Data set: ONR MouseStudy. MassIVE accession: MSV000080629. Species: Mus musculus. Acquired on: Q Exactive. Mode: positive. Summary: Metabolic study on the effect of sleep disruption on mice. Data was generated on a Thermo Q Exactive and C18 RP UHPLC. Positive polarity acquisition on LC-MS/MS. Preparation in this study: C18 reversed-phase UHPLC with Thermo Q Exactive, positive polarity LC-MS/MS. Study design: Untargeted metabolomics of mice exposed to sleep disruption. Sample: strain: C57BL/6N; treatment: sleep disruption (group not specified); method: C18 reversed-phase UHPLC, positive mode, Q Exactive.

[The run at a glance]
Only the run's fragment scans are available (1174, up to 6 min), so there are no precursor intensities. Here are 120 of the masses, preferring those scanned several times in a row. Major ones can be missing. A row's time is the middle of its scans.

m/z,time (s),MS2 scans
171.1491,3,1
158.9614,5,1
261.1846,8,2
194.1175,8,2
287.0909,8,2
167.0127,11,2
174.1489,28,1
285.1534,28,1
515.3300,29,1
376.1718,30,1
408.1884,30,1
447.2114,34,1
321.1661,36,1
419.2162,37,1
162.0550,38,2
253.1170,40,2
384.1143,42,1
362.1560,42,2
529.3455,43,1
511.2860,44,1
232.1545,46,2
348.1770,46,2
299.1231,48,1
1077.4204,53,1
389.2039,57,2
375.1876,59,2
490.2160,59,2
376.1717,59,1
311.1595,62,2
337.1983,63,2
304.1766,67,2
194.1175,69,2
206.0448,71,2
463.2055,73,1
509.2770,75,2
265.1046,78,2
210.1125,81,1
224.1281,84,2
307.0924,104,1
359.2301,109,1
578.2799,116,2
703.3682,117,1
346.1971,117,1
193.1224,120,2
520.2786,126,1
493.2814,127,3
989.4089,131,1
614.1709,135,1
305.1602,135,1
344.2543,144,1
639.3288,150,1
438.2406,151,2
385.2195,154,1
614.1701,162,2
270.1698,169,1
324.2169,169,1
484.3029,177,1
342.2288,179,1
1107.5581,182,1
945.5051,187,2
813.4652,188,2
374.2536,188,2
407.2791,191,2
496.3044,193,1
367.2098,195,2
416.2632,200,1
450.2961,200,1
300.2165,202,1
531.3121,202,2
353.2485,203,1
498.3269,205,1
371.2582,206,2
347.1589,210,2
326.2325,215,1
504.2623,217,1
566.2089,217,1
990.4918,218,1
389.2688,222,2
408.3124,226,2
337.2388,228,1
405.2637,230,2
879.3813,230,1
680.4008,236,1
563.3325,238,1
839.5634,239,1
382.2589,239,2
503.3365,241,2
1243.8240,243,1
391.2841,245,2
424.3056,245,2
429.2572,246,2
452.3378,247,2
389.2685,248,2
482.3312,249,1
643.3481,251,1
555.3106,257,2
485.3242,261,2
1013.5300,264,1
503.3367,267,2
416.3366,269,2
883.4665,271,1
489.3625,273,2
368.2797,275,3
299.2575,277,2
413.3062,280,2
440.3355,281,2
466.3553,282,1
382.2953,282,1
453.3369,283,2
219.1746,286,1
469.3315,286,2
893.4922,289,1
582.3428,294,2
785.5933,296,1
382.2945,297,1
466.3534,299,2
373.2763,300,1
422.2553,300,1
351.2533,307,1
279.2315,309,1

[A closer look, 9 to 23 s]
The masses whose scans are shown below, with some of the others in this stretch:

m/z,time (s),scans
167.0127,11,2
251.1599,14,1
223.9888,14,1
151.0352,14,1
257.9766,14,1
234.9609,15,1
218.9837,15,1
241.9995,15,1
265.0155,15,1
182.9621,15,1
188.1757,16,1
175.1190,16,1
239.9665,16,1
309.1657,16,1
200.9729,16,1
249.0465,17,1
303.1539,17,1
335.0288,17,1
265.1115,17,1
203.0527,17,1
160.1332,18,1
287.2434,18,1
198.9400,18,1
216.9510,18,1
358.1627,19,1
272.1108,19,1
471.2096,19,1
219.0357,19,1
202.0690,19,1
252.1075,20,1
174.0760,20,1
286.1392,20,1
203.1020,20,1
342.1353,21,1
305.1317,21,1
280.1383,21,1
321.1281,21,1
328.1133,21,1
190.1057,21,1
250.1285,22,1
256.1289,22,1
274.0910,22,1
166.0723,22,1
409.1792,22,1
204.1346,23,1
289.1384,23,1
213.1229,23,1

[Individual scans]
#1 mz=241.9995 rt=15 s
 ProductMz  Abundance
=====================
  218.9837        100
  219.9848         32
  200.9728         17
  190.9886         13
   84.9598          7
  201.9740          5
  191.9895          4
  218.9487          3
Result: Likely inorganic or metal-containing ion. (p = 0.80)

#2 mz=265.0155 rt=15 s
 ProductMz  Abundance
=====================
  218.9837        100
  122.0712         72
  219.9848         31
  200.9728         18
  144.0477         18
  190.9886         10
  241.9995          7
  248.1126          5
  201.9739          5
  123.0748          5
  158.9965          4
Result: Reads as calcium adduct ion (CaC12H10O3Na+). A better scan would help confirm this. (p = 0.72)

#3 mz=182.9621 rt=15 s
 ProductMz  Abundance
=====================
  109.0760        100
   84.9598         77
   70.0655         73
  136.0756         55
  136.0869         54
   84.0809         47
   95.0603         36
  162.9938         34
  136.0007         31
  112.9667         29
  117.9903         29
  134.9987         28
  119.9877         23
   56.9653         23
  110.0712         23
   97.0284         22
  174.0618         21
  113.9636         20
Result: No annotation.

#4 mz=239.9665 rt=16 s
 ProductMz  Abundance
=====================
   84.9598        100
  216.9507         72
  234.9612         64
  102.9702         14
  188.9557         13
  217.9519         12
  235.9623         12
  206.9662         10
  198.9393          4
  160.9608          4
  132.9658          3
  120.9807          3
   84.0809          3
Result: Likely inorganic or metal-containing ion. (p = 0.80)

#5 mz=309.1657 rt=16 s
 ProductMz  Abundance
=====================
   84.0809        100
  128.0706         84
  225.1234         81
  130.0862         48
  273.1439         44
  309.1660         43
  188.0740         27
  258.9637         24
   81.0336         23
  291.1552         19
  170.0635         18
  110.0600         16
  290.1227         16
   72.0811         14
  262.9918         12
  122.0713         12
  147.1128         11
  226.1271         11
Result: Neutral losses: H4O2 (two waters) to 273.1439. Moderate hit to fructosyl-lysine, NC(CCCCNCC(=O)C(O)C(O)C(O)CO)C(=O)O; C12H24N2O7 as [M+H]+. The formula is firmer than the structure.

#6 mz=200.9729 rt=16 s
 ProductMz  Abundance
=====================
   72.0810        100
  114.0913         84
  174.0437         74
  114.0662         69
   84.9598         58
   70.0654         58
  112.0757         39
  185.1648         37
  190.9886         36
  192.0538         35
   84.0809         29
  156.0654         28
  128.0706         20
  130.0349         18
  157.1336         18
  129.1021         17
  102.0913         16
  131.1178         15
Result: No confident match or formula.

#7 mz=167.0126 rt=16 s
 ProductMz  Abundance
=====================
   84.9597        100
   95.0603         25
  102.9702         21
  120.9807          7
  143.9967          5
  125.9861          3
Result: Reads as calcium adduct ion (CaC5H7N2O2+). (p = 0.89)

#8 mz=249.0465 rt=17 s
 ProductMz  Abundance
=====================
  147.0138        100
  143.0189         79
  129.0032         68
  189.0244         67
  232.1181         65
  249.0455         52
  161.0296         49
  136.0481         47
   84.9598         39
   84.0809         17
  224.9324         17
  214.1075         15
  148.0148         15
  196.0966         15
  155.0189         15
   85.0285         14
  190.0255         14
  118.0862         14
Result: Low-mass fragments fit 85.0285 C4H5O2+.

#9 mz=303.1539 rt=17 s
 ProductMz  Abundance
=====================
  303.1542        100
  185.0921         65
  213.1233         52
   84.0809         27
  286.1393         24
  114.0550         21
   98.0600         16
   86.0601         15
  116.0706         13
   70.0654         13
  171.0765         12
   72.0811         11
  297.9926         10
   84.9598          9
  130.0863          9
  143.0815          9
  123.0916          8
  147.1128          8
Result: Neutral losses: C6H12O6 to 123.0916. Low-mass fragments fit 116.0706 C5H10NO2+, 114.0550 C5H8NO2+, 86.0601 C4H8NO+, 84.0809 C5H10N+, 70.0654 C4H8N+. Ranked ion formulas (unconfirmed): C13H23N2O6+, score 0.14.

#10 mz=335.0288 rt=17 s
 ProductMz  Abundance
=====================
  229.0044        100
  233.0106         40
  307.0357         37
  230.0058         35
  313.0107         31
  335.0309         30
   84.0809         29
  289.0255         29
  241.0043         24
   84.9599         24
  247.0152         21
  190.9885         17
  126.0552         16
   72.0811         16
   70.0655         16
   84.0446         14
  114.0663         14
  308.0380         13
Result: Low-mass fragments fit 84.0809 C5H10N+, 84.0446 C4H6NO+, 72.0811 C4H10N+, 70.0655 C4H8N+.

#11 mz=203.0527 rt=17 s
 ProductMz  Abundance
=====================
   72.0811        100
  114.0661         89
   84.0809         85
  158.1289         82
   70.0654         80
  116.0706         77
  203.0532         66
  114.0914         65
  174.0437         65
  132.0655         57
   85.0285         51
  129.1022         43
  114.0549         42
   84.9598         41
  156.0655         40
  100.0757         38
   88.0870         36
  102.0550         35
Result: Unknown.

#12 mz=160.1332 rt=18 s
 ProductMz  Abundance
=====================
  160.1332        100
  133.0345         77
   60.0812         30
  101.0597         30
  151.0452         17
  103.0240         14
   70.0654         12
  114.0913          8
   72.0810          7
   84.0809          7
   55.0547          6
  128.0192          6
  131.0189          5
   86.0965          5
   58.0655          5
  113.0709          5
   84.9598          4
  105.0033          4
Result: Neutral losses: C2H6O to 114.0913, C3H9N to 101.0597. Composition C8H18NO2+; not identified further. A better scan would help confirm this.

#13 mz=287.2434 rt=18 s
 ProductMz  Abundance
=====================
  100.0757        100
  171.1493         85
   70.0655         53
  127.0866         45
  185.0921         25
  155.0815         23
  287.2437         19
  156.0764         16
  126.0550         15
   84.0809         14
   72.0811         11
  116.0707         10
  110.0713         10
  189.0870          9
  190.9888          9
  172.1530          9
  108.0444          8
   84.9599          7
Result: Tentatively N1,N12-Diacetylspermine, CC(=O)NCCCNCCCCNCCCNC(C)=O (C14H30N4O2, [M+H]+). A better scan would help confirm this. (p = 0.64).
Ranked candidates for C14H30N4O2 [M+H]+: N1,N12-Diacetylspermine, CC(=O)NCCCNCCCCNCCCNC(C)=O, p=0.64 | something else, p=0.36

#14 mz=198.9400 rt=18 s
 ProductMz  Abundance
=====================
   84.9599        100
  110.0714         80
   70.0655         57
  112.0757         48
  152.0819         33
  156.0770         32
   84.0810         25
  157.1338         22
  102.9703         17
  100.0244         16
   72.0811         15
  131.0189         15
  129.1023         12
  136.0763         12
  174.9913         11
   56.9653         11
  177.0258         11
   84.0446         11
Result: Likely inorganic or metal-containing ion. A better scan would help confirm this. (p = 0.78)

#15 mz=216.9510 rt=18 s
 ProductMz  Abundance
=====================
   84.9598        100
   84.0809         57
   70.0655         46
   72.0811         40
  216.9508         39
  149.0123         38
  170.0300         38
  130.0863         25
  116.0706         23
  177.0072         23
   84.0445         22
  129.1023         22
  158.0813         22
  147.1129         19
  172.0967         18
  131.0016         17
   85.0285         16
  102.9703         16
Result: Unassigned.

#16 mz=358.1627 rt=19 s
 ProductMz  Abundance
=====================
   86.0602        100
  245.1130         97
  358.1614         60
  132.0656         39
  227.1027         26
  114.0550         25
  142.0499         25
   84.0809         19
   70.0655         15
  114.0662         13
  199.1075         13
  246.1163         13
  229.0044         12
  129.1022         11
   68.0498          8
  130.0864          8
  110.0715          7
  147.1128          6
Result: C15H24N3O7+; most likely C15H23N3O7 as [M+H]+. No structure assigned. (p = 0.99). Class: Carboxylic acids and derivatives.
Ranked candidates for C15H23N3O7 [M+H]+: O=C(O)C1CC(O)CN1C(=O)C1CC(O)CN1C(=O)C1CC(O)CN1, p=0.23 | CCC(=O)NCC(=O)N1CC(O)CC1C(=O)N1CC(O)CC1C(=O)O (in silico), p=0.04 | something else, p=0.73

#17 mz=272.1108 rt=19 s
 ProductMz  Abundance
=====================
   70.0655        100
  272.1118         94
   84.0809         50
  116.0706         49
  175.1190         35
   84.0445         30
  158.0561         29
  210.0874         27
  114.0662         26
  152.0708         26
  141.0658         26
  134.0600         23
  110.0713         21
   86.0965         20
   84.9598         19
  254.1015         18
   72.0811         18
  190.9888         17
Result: Neutral losses: H2O to 254.1015. Best ion formula, uncertain: C12H18NO6+. A better scan would help confirm this. (p = 0.72)

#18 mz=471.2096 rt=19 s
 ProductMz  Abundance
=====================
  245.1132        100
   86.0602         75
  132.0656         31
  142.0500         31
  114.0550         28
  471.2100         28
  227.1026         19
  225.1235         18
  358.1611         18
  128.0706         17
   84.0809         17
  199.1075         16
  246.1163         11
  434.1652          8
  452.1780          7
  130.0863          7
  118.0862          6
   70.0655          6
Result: Low-mass fragments fit 142.0500 C6H8NO3+, 132.0656 C5H10NO3+, 114.0550 C5H8NO2+, 86.0602 C4H8NO+, 84.0809 C5H10N+.

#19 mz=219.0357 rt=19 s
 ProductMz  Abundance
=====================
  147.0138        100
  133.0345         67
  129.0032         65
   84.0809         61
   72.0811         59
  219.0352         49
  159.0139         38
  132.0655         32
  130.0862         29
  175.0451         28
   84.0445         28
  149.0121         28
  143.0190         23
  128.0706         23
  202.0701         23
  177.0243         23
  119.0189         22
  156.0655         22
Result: Neutral losses: C2H2O to 177.0243, CO2 to 175.0451, C2H4O2 to 159.0139, C3H2O3 to 133.0345.

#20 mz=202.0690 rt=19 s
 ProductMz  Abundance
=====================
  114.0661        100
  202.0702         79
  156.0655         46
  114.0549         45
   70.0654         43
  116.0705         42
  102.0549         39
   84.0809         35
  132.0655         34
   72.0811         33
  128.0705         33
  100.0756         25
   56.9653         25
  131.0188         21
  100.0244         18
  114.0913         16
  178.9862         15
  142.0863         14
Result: Peaks explained: 156.0655 C7H10NO3+, 114.0549 C5H8NO2+. Best ion formula, uncertain: C8H12NO5+. (p = 0.88)

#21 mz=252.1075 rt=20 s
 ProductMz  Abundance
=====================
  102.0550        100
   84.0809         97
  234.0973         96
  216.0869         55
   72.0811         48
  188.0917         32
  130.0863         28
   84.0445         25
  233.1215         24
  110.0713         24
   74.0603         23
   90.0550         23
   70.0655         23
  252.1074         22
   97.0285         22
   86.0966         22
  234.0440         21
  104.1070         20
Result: Composition C9H18NO7+; not identified further. This ion alone may not settle the call. (p = 0.97)

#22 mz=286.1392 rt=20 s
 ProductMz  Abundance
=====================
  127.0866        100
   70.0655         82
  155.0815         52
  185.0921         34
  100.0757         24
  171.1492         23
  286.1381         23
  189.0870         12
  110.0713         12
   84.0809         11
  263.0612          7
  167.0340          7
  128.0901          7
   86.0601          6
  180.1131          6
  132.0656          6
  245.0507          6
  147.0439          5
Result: Assigned product ions: 155.0815 C7H11N2O2+, 127.0866 C6H11N2O+, 70.0655 C4H8N+. Composition C12H20N3O5+; not identified further. (p = 0.97)

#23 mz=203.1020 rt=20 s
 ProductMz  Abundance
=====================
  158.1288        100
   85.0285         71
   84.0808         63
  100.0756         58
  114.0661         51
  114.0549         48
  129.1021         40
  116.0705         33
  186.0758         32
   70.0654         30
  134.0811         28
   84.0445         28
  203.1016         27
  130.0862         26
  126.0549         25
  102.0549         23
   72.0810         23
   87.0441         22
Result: Neutral losses: NH3 to 186.0758, C2H2O3 to 129.1021. Assigned ions: 85.0285 C4H5O2+, 84.0808 C5H10N+. Best ion formula, uncertain: C8H15N2O4+. (p = 0.80)

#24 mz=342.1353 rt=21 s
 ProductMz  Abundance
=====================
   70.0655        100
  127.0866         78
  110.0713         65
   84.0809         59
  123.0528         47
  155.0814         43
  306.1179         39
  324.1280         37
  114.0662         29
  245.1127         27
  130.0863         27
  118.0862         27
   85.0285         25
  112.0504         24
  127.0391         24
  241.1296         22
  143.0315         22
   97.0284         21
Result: Low-mass fragments fit 118.0862 C5H12NO2+, 85.0285 C4H5O2+, 84.0809 C5H10N+, 70.0655 C4H8N+.

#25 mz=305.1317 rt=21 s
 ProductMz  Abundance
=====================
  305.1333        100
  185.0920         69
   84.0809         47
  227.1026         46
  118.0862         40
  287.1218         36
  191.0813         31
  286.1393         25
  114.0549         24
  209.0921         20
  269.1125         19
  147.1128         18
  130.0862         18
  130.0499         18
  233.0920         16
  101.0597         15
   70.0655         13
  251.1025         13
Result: Neutral losses: H2O to 287.1218. Assigned ions: 227.1026 C10H15N2O4+, 191.0813 C10H11N2O2+, 185.0920 C8H13N2O3+, 118.0862 C5H12NO2+, 114.0549 C5H8NO2+, 84.0809 C5H10N+. Best ion formula, uncertain: C12H21N2O7+. (p = 0.67)

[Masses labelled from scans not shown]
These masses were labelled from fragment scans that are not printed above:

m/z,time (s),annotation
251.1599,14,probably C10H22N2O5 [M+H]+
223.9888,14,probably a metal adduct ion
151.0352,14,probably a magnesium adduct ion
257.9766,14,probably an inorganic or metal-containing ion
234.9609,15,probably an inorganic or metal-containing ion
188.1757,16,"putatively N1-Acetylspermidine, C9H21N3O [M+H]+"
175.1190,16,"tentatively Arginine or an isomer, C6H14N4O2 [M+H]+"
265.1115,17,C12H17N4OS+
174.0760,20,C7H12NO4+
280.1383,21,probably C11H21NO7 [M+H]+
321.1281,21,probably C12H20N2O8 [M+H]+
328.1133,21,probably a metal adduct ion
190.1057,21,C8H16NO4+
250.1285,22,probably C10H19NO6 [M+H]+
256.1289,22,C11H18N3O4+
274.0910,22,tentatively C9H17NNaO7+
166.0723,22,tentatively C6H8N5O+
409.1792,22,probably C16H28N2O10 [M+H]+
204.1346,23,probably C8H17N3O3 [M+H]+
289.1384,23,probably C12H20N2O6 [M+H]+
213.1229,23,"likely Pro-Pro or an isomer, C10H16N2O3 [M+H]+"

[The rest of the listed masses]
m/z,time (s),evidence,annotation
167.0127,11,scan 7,probably a calcium adduct ion
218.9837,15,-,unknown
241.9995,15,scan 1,probably an inorganic or metal-containing ion
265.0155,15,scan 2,probably a calcium adduct ion
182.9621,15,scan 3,unknown
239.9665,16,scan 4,probably an inorganic or metal-containing ion
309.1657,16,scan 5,"tentatively fructosyl-lysine or an isomer, C12H24N2O7 [M+H]+"
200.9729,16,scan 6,unknown
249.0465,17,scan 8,unknown
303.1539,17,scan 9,unknown
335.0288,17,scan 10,unknown
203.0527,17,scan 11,unknown
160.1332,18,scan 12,probably C8H18NO2+
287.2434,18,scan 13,"tentatively N1,N12-Diacetylspermine, C14H30N4O2 [M+H]+"
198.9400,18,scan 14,probably an inorganic or metal-containing ion
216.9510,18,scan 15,unknown
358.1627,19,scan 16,probably C15H23N3O7 [M+H]+
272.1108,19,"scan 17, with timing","tentatively C12H18NO6+, though it may just be [M+Na]+ of the molecule that gives 250.1285 (C10H19NO6)"
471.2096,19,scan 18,unknown
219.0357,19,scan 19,unknown
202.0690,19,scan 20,tentatively C8H12NO5+
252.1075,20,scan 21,probably C9H18NO7+
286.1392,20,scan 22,C12H20N3O5+
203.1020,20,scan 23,tentatively C8H15N2O4+
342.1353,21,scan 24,unknown
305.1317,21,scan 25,tentatively C12H21N2O7+